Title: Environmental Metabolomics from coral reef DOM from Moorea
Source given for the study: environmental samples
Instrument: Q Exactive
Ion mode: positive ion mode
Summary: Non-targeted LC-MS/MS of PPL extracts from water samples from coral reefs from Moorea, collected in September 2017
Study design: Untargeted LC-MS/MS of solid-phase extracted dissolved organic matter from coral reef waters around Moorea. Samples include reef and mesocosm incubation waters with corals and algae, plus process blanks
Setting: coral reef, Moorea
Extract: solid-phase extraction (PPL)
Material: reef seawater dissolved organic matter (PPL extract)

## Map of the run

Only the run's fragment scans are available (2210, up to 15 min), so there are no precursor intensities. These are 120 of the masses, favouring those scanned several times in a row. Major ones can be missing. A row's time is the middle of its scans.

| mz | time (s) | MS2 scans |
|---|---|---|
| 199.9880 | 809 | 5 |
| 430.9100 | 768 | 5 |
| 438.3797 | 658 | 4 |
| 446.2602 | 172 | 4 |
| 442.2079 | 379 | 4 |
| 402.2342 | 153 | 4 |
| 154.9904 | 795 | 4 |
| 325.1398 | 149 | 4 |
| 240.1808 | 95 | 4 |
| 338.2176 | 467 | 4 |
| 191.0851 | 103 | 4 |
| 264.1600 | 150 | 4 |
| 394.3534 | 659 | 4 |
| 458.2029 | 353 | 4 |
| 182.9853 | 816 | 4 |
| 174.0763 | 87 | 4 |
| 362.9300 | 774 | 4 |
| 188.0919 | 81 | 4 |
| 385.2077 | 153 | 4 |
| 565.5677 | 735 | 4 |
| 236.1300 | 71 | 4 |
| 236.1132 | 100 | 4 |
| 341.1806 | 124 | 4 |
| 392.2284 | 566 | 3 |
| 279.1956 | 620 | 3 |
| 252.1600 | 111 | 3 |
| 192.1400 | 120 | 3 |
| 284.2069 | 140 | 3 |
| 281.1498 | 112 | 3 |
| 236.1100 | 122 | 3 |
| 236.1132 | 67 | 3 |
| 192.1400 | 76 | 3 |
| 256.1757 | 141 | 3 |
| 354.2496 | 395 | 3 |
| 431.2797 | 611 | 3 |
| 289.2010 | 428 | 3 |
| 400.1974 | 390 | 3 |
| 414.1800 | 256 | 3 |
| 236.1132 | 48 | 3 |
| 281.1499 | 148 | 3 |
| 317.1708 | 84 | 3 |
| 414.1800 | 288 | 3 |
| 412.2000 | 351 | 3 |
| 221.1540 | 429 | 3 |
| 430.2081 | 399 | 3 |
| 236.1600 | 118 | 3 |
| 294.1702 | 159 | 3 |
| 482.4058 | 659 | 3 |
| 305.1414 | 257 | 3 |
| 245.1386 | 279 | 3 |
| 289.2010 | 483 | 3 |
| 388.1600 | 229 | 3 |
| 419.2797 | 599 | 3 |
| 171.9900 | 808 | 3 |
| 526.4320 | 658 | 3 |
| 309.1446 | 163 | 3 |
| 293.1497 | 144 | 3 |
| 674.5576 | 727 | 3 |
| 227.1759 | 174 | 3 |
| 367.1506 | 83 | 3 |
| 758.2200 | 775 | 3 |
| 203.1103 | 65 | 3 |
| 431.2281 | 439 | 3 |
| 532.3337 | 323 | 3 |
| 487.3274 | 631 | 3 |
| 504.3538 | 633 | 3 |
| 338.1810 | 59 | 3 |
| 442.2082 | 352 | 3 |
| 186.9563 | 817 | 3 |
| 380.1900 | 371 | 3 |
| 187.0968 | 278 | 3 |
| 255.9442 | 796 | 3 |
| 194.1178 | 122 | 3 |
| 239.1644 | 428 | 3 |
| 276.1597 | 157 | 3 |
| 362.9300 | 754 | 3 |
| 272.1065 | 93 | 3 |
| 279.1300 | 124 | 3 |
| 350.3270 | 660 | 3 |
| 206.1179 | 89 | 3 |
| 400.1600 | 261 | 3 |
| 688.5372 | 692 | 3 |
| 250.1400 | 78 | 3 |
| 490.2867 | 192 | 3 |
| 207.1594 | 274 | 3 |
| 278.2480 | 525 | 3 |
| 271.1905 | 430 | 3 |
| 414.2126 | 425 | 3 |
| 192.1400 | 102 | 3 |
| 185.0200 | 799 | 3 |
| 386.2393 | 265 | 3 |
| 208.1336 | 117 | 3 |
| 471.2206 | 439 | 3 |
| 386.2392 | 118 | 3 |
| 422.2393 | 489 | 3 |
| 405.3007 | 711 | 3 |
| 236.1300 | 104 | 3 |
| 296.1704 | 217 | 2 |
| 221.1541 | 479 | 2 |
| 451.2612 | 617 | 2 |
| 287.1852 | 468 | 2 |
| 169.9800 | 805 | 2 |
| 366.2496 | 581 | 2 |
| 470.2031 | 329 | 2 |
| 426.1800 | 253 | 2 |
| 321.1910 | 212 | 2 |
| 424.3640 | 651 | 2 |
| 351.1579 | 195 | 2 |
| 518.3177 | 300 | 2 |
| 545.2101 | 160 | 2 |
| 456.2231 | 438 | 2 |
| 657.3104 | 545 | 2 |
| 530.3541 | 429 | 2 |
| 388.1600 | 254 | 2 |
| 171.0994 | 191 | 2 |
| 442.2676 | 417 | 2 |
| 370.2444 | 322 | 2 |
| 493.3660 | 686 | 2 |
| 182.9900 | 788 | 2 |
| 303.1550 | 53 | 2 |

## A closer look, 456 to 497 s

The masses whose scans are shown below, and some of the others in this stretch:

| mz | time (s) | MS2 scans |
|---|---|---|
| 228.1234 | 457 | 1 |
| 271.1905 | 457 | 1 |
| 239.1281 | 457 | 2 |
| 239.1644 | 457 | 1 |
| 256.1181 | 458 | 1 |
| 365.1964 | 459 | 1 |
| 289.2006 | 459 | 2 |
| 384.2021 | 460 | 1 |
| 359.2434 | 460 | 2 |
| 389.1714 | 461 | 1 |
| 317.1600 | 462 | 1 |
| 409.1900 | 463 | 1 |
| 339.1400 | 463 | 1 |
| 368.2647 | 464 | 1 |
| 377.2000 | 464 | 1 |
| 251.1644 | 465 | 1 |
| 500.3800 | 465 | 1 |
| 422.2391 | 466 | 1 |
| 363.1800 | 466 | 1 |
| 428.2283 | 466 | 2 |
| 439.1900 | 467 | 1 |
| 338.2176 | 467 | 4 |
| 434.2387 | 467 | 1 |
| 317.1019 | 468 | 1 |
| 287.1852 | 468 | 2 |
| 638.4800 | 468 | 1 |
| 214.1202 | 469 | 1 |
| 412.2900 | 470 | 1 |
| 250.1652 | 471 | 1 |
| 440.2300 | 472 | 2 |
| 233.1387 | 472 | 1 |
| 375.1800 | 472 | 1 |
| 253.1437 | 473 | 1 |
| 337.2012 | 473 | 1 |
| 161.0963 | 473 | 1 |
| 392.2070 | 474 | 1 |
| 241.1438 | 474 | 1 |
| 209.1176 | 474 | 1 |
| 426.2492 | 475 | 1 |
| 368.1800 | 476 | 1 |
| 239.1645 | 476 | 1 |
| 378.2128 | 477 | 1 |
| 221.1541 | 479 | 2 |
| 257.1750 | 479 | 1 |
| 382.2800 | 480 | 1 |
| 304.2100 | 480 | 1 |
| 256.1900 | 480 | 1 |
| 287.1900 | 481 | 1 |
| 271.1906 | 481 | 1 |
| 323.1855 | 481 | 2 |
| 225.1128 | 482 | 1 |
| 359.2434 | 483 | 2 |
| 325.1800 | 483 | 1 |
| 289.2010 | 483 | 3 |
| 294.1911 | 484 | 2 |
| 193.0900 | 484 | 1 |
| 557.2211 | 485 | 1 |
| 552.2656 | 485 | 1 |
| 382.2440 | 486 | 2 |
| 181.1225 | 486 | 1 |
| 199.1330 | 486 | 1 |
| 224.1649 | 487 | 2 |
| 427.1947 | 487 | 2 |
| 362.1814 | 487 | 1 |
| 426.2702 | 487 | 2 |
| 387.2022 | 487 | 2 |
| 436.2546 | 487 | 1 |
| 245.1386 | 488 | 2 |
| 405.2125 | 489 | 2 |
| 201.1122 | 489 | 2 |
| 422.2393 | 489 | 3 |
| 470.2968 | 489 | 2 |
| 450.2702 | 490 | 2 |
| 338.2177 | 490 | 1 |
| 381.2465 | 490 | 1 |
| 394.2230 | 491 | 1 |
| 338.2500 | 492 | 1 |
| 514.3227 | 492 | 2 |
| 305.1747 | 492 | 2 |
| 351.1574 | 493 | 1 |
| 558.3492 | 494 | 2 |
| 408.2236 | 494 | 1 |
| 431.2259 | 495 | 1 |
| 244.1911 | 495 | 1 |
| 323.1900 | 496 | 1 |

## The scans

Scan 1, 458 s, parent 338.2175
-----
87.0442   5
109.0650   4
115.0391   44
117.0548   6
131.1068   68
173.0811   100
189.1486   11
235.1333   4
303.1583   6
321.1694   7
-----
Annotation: Ion C15H32NO7+, likely [M+NH4]+ of C15H28O7; structure open.
Assigned peaks:
235.1333 C14H19O3+
189.1486 C10H21O3+
173.0811 C8H13O4+
131.1068 C7H15O2+
117.0548 C5H9O3+
115.0391 C5H7O3+
109.0650 C7H9O+
87.0442 C4H7O2+

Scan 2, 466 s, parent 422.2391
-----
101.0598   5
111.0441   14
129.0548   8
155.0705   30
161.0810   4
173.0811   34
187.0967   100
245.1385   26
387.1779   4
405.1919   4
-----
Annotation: Ion C19H36NO9+, likely [M+NH4]+ of C19H32O9; structure open.
Assigned peaks:
245.1385 C12H21O5+
187.0967 C9H15O4+
173.0811 C8H13O4+
155.0705 C8H11O3+
129.0548 C6H9O3+
111.0441 C6H7O2+
101.0598 C5H9O2+

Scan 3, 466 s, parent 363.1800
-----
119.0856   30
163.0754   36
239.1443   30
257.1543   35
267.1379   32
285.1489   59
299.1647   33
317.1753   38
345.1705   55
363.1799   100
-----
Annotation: The ion is C20H27O6+.
Assigned peaks:
363.1799 precursor
345.1705 C20H25O5+ loss of H2O
317.1753 C19H25O4+ loss of CH2O2
299.1647 C19H23O3+ loss of CH2O2 + H2O
285.1489 C18H21O3+ loss of C2H6O3
267.1379 C18H19O2+
257.1543 C17H21O2+
239.1443 C17H19O+
163.0754 C10H11O2+
119.0856 C9H11+

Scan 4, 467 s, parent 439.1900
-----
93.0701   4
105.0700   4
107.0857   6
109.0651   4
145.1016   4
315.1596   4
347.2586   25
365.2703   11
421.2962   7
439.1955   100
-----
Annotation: Low-mass fragments fit 145.1016 C11H13+, 109.0651 C7H9O+, 107.0857 C8H11+, 105.0700 C8H9+, 93.0701 C7H9+. Formula: undetermined. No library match.

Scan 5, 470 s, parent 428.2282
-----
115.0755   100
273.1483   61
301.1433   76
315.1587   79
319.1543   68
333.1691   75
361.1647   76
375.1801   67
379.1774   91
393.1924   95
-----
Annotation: Ion C21H34NO8+, likely [M+NH4]+ of C21H30O8; structure open.
Assigned peaks:
393.1924 C21H29O7+ loss of H2O + NH3
375.1801 C21H27O6+ loss of 2 H2O + NH3
361.1647 C20H25O6+
333.1691 C19H25O5+
319.1543 C18H23O5+
315.1587 C19H23O4+
301.1433 C18H21O4+
115.0755 C6H11O2+

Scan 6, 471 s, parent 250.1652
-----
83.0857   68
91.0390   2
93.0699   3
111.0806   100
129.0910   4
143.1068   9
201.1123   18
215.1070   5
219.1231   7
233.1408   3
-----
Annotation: The ion is C11H24NO5+.
Assigned peaks:
219.1231 C10H19O5+ loss of CH5N
201.1123 C10H17O4+
143.1068 C8H15O2+
111.0806 C7H11O+
83.0857 C6H11+

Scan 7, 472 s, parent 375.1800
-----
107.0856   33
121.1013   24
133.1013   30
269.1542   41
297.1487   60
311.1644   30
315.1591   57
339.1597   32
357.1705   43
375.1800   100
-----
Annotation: The ion is C21H27O6+.
Assigned peaks:
375.1800 precursor
357.1705 C21H25O5+ loss of H2O
339.1597 C21H23O4+ loss of 2 H2O
315.1591 C19H23O4+ loss of C2H4O2
311.1644 C20H23O3+ loss of CH2O2 + H2O
297.1487 C19H21O3+ loss of C2H6O3
269.1542 C18H21O2+
133.1013 C10H13+
121.1013 C9H13+
107.0856 C8H11+

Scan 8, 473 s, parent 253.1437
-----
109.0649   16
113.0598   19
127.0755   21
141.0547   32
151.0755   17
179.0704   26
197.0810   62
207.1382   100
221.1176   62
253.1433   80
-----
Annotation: Ion C14H21O4+, likely [M+H]+ of C14H20O4; structure open.
Assigned peaks:
253.1433 precursor
221.1176 C13H17O3+ loss of CH4O
207.1382 C13H19O2+ loss of CH2O2
197.0810 C10H13O4+ loss of C4H8
179.0704 C10H11O3+ loss of C4H10O
151.0755 C9H11O2+
141.0547 C7H9O3+
127.0755 C7H11O2+
113.0598 C6H9O2+
109.0649 C7H9O+

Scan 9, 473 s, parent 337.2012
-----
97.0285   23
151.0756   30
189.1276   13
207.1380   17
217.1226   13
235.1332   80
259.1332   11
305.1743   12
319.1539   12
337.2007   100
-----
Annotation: The ion is C19H29O5+.
Assigned peaks:
337.2007 precursor
305.1743 C18H25O4+ loss of CH4O
259.1332 C16H19O3+
235.1332 C14H19O3+
217.1226 C14H17O2+
207.1380 C13H19O2+
189.1276 C13H17O+
151.0756 C9H11O2+
97.0285 C5H5O2+

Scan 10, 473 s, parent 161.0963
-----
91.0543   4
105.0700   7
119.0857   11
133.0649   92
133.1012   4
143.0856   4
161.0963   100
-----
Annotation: The ion is C11H13O+.
Assigned peaks:
161.0963 precursor
143.0856 C11H11+ loss of H2O
133.1012 C10H13+ loss of CO
133.0649 C9H9O+ loss of C2H4
119.0857 C9H11+ loss of C2H2O
105.0700 C8H9+ loss of C3H4O
91.0543 C7H7+ loss of C4H6O

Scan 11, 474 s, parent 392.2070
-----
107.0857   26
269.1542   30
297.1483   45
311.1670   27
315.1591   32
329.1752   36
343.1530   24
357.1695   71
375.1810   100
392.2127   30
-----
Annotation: Ion C21H30NO6+, likely [M+NH4]+ of C21H26O6; structure open.
Assigned peaks:
375.1810 C21H27O6+ loss of NH3
357.1695 C21H25O5+ loss of H2O + NH3
329.1752 C20H25O4+ loss of CH5NO2
315.1591 C19H23O4+ loss of C2H7NO2
297.1483 C19H21O3+
269.1542 C18H21O2+
107.0857 C8H11+

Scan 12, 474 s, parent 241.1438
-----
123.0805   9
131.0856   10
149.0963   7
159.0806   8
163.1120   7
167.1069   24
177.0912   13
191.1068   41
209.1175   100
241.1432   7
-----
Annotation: Ion C13H21O4+, likely [M+H]+ of C13H20O4; structure open.
Assigned peaks:
241.1432 precursor
209.1175 C12H17O3+ loss of CH4O
191.1068 C12H15O2+
177.0912 C11H13O2+
167.1069 C10H15O2+ loss of C3H6O2
163.1120 C11H15O+ loss of C2H6O3
159.0806 C11H11O+
149.0963 C10H13O+ loss of C3H8O3
131.0856 C10H11+
123.0805 C8H11O+

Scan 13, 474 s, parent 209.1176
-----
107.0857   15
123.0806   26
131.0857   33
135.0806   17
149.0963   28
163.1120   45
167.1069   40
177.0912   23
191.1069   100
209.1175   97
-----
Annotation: The ion is C12H17O3+.
Assigned peaks:
209.1175 precursor
191.1069 C12H15O2+ loss of H2O
177.0912 C11H13O2+ loss of CH4O
167.1069 C10H15O2+ loss of C2H2O
163.1120 C11H15O+ loss of CH2O2
149.0963 C10H13O+ loss of C2H4O2
135.0806 C9H11O+ loss of C3H6O2
131.0857 C10H11+ loss of C2H6O3
123.0806 C8H11O+ loss of C4H6O2
107.0857 C8H11+

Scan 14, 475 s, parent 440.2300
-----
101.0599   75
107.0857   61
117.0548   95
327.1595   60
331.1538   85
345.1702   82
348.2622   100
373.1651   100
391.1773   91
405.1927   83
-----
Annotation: Ion C22H34NO8+, likely [M+NH4]+ of C22H30O8; structure open.
Assigned peaks:
405.1927 C22H29O7+ loss of H2O + NH3
373.1651 C21H25O6+
345.1702 C20H25O5+
331.1538 C19H23O5+
327.1595 C20H23O4+
117.0548 C5H9O3+
107.0857 C8H11+
101.0599 C5H9O2+

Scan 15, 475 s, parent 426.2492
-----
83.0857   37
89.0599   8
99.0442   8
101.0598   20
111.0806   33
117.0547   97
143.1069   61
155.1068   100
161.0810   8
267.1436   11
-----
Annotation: Ion C22H36NO7+, likely [M+NH4]+ of C22H32O7; structure open.
Assigned peaks:
267.1436 C11H23O7+
161.0810 C7H13O4+
155.1068 C9H15O2+
143.1069 C8H15O2+
117.0547 C5H9O3+
111.0806 C7H11O+
101.0598 C5H9O2+
99.0442 C5H7O2+
89.0599 C4H9O2+
83.0857 C6H11+

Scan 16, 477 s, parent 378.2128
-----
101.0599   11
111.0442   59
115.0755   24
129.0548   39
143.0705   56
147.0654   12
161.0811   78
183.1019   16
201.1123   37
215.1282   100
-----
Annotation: Ion C17H32NO8+, likely [M+NH4]+ of C17H28O8; structure open.
Ranked candidates for C17H28O8 [M+NH4]+:
COC(=O)CCCCC(=O)OCCCCOC(=O)CCCCC(=O)O (in silico), p=0.07
O=C(O)CCCCCC(=O)OCCCCOC(=O)CCCCC(=O)O (in silico), p=0.04
something else, p=0.89
Assigned peaks:
215.1282 C11H19O4+
201.1123 C10H17O4+
183.1019 C10H15O3+
161.0811 C7H13O4+
147.0654 C6H11O4+
143.0705 C7H11O3+
129.0548 C6H9O3+
115.0755 C6H11O2+
111.0442 C6H7O2+
101.0599 C5H9O2+

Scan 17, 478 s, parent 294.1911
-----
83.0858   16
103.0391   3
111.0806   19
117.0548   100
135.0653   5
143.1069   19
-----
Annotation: Tentative composition C13H28NO6+.
Assigned peaks:
143.1069 C8H15O2+
135.0653 C5H11O4+
117.0548 C5H9O3+
111.0806 C7H11O+
83.0858 C6H11+

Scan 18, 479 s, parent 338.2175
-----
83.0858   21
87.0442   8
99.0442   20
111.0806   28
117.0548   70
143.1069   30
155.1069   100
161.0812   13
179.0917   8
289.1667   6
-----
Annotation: Ion C15H32NO7+, likely [M+NH4]+ of C15H28O7; structure open.
Assigned peaks:
179.0917 C7H15O5+
161.0812 C7H13O4+
155.1069 C9H15O2+
143.1069 C8H15O2+
117.0548 C5H9O3+
111.0806 C7H11O+
99.0442 C5H7O2+
87.0442 C4H7O2+
83.0858 C6H11+

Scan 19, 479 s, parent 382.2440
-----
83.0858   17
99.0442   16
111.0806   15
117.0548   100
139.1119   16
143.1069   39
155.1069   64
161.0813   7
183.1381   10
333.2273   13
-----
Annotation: Ion C17H36NO8+, likely [M+NH4]+ of C17H32O8; structure open.
Assigned peaks:
183.1381 C11H19O2+
161.0813 C7H13O4+
155.1069 C9H15O2+
143.1069 C8H15O2+
139.1119 C9H15O+
117.0548 C5H9O3+
111.0806 C7H11O+
99.0442 C5H7O2+
83.0858 C6H11+

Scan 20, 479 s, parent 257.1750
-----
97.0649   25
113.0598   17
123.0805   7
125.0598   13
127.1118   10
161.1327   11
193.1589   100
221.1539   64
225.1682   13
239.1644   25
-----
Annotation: The ion is C14H25O4+.
Assigned peaks:
239.1644 C14H23O3+ loss of H2O
221.1539 C14H21O2+ loss of 2 H2O
193.1589 C13H21O+ loss of CH2O2 + H2O
161.1327 C12H17+
127.1118 C8H15O+
125.0598 C7H9O2+
123.0805 C8H11O+
113.0598 C6H9O2+
97.0649 C6H9O+

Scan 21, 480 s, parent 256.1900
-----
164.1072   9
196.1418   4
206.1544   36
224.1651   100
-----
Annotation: Ion C14H26NO3+, likely [M+H]+ of C14H25NO3; structure open.
Assigned peaks:
224.1651 C13H22NO2+ loss of CH4O
206.1544 C13H20NO+

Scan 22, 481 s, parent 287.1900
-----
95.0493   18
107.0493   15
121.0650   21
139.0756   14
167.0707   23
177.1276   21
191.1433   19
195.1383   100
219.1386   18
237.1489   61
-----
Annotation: Low-mass fragments fit 95.0493 C6H7O+. Formula: undetermined. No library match.

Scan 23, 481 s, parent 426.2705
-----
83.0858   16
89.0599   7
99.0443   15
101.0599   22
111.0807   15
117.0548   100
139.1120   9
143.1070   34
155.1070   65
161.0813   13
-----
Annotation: Ion C19H40NO9+, likely [M+NH4]+ of C19H36O9; structure open.
Ranked candidates for C19H36O9 [M+NH4]+:
COC(=O)CCCCCCOCCOCCOCCOCCOCC(=O)OC (in silico), p=0.11
something else, p=0.89
Assigned peaks:
161.0813 C7H13O4+
155.1070 C9H15O2+
143.1070 C8H15O2+
139.1120 C9H15O+
117.0548 C5H9O3+
111.0807 C7H11O+
101.0599 C5H9O2+
99.0443 C5H7O2+
89.0599 C4H9O2+
83.0858 C6H11+

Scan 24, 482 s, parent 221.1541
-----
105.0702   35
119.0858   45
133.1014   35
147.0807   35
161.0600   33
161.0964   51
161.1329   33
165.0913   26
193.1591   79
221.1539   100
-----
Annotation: The ion is C14H21O2+.
Assigned peaks:
221.1539 precursor
193.1591 C13H21O+ loss of CO
165.0913 C10H13O2+ loss of C4H8
161.1329 C12H17+ loss of C2H4O2
161.0964 C11H13O+ loss of C3H8O
147.0807 C10H11O+ loss of C4H10O
133.1014 C10H13+ loss of C4H8O2
119.0858 C9H11+
105.0702 C8H9+

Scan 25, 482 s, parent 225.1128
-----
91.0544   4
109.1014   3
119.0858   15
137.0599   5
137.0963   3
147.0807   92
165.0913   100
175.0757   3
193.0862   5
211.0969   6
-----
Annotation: Ion C12H17O4+, likely [M+H]+ of C12H16O4; structure open.
Assigned peaks:
211.0969 C11H15O4+ loss of CH2
193.0862 C11H13O3+ loss of CH4O
165.0913 C10H13O2+ loss of C2H4O2
147.0807 C10H11O+ loss of C2H6O3
137.0599 C8H9O2+ loss of C4H8O2
119.0858 C9H11+

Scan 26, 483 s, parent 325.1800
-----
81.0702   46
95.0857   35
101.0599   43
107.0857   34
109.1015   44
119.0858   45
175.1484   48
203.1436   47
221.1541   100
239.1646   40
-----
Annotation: Tentative composition C21H25O3+. A better scan would help confirm this.
Assigned peaks:
221.1541 C14H21O2+
203.1436 C14H19O+
175.1484 C13H19+
119.0858 C9H11+
109.1015 C8H13+
107.0857 C8H11+
101.0599 C5H9O2+
95.0857 C7H11+
81.0702 C6H9+

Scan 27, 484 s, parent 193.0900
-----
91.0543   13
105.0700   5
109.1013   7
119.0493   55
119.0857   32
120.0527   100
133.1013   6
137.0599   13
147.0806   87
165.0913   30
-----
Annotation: Formula: undetermined. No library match.

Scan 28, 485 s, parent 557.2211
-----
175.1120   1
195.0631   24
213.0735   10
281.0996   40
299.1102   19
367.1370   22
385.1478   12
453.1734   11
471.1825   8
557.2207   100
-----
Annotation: Likely CC(O)CC(=O)OC(C)CC(=O)OC(C)CC(=O)OC(C)CC(=O)OC(C)CC(=O)OC(C)CC(=O)O (C24H38O13, [M+Na]+).
Ranked candidates for C24H38O13 [M+Na]+:
CC(O)CC(=O)OC(C)CC(=O)OC(C)CC(=O)OC(C)CC(=O)OC(C)CC(=O)OC(C)CC(=O)O, p=0.79
something else, p=0.21
Assigned peaks:
557.2207 precursor
453.1734 C20H30NaO10+
385.1478 C16H26NaO9+
367.1370 C16H24NaO8+
299.1102 C12H20NaO7+
281.0996 C12H18NaO6+
213.0735 C8H14NaO5+
195.0631 C8H12NaO4+

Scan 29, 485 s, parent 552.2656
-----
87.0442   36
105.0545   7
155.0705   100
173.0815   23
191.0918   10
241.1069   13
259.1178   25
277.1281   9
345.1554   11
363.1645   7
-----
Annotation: Comes out with scan 28, and the two masses fit one molecule, C24H38O13, as [M+Na]+ there and [M+NH4]+ here. Likely CC(O)CC(=O)OC(C)CC(=O)OC(C)CC(=O)OC(C)CC(=O)OC(C)CC(=O)OC(C)CC(=O)O (C24H38O13, [M+NH4]+).
Ranked candidates for C24H38O13 [M+NH4]+:
CC(O)CC(=O)OC(C)CC(=O)OC(C)CC(=O)OC(C)CC(=O)OC(C)CC(=O)OC(C)CC(=O)O, p=0.75
something else, p=0.25
Assigned peaks:
363.1645 C16H27O9+
345.1554 C16H25O8+
277.1281 C12H21O7+
259.1178 C12H19O6+
241.1069 C12H17O5+
191.0918 C8H15O5+
173.0815 C8H13O4+
155.0705 C8H11O3+
105.0545 C4H9O3+
87.0442 C4H7O2+

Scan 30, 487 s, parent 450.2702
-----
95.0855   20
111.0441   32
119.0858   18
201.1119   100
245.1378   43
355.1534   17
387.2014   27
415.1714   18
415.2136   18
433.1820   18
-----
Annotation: Tentative composition C21H40NO9+.
Assigned peaks:
387.2014 C19H31O8+
245.1378 C12H21O5+
201.1119 C10H17O4+
119.0858 C9H11+
111.0441 C6H7O2+
95.0855 C7H11+

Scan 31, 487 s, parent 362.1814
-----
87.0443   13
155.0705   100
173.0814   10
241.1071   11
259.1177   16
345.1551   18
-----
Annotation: [M+NH4]+ of C16H24O8; best candidate, uncertain: CC1CC(=O)OC(C)CC(=O)OC(C)CC(=O)OC(C)CC(=O)O1.
Ranked candidates for C16H24O8 [M+NH4]+:
CC1CC(=O)OC(C)CC(=O)OC(C)CC(=O)OC(C)CC(=O)O1, p=0.60
something else, p=0.40
Assigned peaks:
345.1551 C16H25O8+ loss of NH3
259.1177 C12H19O6+
241.1071 C12H17O5+
173.0814 C8H13O4+
155.0705 C8H11O3+
87.0443 C4H7O2+

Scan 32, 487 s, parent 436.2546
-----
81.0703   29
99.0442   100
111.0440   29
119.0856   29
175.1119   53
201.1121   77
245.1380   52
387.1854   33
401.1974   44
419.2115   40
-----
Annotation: Ion C20H38NO9+, likely [M+NH4]+ of C20H34O9; structure open.
Assigned peaks:
245.1380 C12H21O5+
201.1121 C10H17O4+
175.1119 C12H15O+
119.0856 C9H11+
111.0440 C6H7O2+
99.0442 C5H7O2+
81.0703 C6H9+

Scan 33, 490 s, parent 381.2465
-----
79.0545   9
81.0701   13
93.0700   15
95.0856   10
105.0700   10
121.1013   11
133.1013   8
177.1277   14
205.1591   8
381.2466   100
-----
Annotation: Ranked ion formulas (unconfirmed): C22H37O3S+ 0.51. Under C22H37O3S+: fragments: 205.1591 C14H21O+, 177.1277 C12H17O+, 133.1013 C10H13+, 121.1013 C9H13+, 105.0700 C8H9+, 95.0856 C7H11+, 93.0700 C7H9+, 81.0701 C6H9+, 79.0545 C6H7+. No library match.

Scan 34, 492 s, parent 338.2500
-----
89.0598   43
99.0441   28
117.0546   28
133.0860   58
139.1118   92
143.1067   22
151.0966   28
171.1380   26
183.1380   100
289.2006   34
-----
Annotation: Low-mass fragments fit 139.1118 C9H15O+, 133.0860 C6H13O3+, 117.0546 C5H9O3+, 99.0441 C5H7O2+, 89.0598 C4H9O2+. Formula: undetermined. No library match.

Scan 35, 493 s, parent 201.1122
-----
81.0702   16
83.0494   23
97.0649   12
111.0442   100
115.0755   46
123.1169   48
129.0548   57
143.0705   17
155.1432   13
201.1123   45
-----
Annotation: The ion is C10H17O4+.
Assigned peaks:
201.1123 precursor
143.0705 C7H11O3+ loss of C3H6O
129.0548 C6H9O3+ loss of C4H8O
123.1169 C9H15+ loss of CH2O4
115.0755 C6H11O2+ loss of C4H6O2
111.0442 C6H7O2+ loss of C4H10O2
97.0649 C6H9O+
83.0494 C5H7O+
81.0702 C6H9+

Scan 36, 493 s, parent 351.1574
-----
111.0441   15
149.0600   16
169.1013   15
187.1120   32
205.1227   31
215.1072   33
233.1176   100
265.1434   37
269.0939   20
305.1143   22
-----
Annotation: Tentative composition C20H24NaO4+. Another ion of the same compound would help confirm this.
Assigned peaks:
305.1143 C18H18NaO3+ loss of C2H6O
265.1434 C15H21O4+ loss of C5H3Na
233.1176 C14H17O3+
215.1072 C14H15O2+
205.1227 C13H17O2+
187.1120 C13H15O+
169.1013 C13H13+
149.0600 C9H9O2+
111.0441 C6H7O2+

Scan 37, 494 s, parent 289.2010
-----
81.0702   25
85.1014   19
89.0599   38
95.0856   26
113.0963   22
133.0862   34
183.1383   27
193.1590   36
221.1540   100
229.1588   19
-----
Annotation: Ion C15H29O5+, likely [M+H]+ of C15H28O5; structure open.
Assigned peaks:
221.1540 C14H21O2+
193.1590 C13H21O+
183.1383 C11H19O2+
133.0862 C6H13O3+
113.0963 C7H13O+
95.0856 C7H11+
89.0599 C4H9O2+
85.1014 C6H13+
81.0702 C6H9+

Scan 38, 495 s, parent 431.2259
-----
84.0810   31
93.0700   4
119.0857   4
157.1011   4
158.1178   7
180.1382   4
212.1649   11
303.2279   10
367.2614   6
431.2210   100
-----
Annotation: Low-mass fragments fit 158.1178 C8H16NO2+, 157.1011 C12H13+, 119.0857 C9H11+, 93.0700 C7H9+, 84.0810 C5H10N+. Formula: undetermined. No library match.

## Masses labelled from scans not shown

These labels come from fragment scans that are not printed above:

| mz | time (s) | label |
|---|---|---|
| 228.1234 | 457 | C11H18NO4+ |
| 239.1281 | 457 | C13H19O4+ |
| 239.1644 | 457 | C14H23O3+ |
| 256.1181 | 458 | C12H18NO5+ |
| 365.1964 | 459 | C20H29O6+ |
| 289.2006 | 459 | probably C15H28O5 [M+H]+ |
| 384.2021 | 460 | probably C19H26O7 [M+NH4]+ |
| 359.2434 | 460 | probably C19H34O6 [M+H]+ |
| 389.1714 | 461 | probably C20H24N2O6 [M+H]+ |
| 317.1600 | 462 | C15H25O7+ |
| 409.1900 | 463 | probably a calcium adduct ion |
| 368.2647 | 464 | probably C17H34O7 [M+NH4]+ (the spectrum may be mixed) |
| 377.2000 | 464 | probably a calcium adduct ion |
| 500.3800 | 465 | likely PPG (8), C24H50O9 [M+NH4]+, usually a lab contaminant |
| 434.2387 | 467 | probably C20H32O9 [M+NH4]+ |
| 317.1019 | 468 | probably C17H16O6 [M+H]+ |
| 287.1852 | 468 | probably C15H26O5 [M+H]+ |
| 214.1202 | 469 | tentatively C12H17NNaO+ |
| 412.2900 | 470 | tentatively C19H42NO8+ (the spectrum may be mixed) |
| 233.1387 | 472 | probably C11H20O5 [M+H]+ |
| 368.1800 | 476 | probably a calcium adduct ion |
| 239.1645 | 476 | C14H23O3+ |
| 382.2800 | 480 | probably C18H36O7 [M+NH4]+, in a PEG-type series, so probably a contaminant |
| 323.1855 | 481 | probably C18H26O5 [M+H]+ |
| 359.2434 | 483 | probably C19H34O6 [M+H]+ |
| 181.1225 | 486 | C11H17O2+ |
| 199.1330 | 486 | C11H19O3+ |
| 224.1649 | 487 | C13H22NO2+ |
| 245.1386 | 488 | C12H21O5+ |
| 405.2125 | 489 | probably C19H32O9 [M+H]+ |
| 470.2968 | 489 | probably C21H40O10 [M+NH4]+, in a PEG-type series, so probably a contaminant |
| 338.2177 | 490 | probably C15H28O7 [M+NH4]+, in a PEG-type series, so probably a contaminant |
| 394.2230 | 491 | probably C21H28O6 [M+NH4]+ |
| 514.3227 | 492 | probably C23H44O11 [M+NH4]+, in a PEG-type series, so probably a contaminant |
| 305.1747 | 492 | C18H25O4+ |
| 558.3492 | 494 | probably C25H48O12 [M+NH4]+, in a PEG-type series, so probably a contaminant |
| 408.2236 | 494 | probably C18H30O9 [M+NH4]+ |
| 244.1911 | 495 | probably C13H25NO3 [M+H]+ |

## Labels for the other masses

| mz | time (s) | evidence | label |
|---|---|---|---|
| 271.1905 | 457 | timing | probably [M+H-H2O]+ of the molecule that gives 289.2006 (C15H28O5) |
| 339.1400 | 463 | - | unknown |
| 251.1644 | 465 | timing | probably [M+H-2H2O]+ of the molecule that gives 287.1852 (C15H26O5) |
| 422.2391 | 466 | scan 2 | probably C19H32O9 [M+NH4]+ |
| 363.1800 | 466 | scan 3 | C20H27O6+ |
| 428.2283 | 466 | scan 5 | probably C21H30O8 [M+NH4]+ |
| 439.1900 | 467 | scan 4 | unknown |
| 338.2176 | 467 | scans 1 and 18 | probably C15H28O7 [M+NH4]+, in a PEG-type series, so probably a contaminant |
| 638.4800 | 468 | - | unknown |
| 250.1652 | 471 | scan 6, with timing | probably [M+NH4]+ of the molecule that gives 233.1387 (C11H20O5) |
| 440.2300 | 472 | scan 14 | probably C22H30O8 [M+NH4]+ |
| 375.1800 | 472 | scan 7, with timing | probably [M+H]+ of the molecule that gives 392.2070 (C21H26O6) |
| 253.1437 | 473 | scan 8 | probably C14H20O4 [M+H]+ |
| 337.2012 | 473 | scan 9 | C19H29O5+ |
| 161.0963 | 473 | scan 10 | C11H13O+ |
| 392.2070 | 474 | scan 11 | probably C21H26O6 [M+NH4]+ |
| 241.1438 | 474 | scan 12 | probably C13H20O4 [M+H]+ |
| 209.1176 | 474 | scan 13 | C12H17O3+ |
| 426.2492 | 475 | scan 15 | probably C22H32O7 [M+NH4]+ |
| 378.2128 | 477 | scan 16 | probably C17H28O8 [M+NH4]+ |
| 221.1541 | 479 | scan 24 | C14H21O2+ |
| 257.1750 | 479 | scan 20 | C14H25O4+ |
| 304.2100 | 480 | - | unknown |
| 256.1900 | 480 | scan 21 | probably C14H25NO3 [M+H]+ |
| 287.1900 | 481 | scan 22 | unknown |
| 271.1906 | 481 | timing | probably [M+H-H2O]+ of the molecule that gives 289.2010 (C15H28O5) |
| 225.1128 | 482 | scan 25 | probably C12H16O4 [M+H]+ |
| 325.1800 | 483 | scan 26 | tentatively C21H25O3+ |
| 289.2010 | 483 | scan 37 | probably C15H28O5 [M+H]+ |
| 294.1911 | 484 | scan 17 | tentatively C13H28NO6+, in a PEG-type series, so probably a contaminant |
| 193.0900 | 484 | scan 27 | unknown |
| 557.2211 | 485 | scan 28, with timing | probably [M+Na]+ of the molecule that gives 552.2656 (C24H38O13), usually a lab contaminant |
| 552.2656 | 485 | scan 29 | likely CC(O)CC(=O)OC(C)CC(=O)OC(C)CC(=O)OC(C)CC(=O)OC(C)CC(=O)OC(C)CC(=O)O, C24H38O13 [M+NH4]+, usually a lab contaminant |
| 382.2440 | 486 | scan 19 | probably C17H32O8 [M+NH4]+, in a PEG-type series, so probably a contaminant |
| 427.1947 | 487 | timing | probably [M+Na]+ of the molecule that gives 405.2125 (C19H32O9) |
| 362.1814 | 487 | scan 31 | tentatively CC1CC(=O)OC(C)CC(=O)OC(C)CC(=O)OC(C)CC(=O)O1, C16H24O8 [M+NH4]+ |
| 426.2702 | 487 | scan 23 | probably C19H36O9 [M+NH4]+, in a PEG-type series, so probably a contaminant |
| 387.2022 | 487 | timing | probably [M+H-H2O]+ of the molecule that gives 405.2125 (C19H32O9) |
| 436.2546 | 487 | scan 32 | probably C20H34O9 [M+NH4]+ |
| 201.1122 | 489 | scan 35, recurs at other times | C10H17O4+ (perhaps background, or a peak's tail) |
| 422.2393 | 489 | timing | probably [M+NH4]+ of the molecule that gives 405.2125 (C19H32O9) |
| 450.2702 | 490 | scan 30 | tentatively C21H40NO9+ |
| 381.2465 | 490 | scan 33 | unknown |
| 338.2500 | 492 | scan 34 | unknown |
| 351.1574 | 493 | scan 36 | tentatively C20H24NaO4+ |
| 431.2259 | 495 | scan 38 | unknown |
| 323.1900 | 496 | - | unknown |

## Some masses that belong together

- At 459 s, 2 masses probably come from one molecule, C15H28O5: 289.2006 [M+H]+ and 271.1905 [M+H-H2O]+.
- At 468 s, 2 masses probably come from one molecule, C15H26O5: 287.1852 [M+H]+ and 251.1644 [M+H-2H2O]+.
- At 472 s, 2 masses probably come from one molecule, C11H20O5: 233.1387 [M+H]+ and 250.1652 [M+NH4]+.
- At 474 s, 2 masses probably come from one molecule, C21H26O6: 392.2070 [M+NH4]+ and 375.1800 [M+H]+.
- At 483 s, 2 masses probably come from one molecule, C15H28O5: 289.2010 [M+H]+ and 271.1906 [M+H-H2O]+.
- At 485 s, 2 masses probably come from one molecule, likely CC(O)CC(=O)OC(C)CC(=O)OC(C)CC(=O)OC(C)CC(=O)OC(C)CC(=O)OC(C)CC(=O)O (C24H38O13), usually a lab contaminant: 552.2656 [M+NH4]+ and 557.2211 [M+Na]+.
- At 489 s, 4 masses probably come from one molecule, C19H32O9: 405.2125 [M+H]+, 427.1947 [M+Na]+, 422.2393 [M+NH4]+ and 387.2022 [M+H-H2O]+.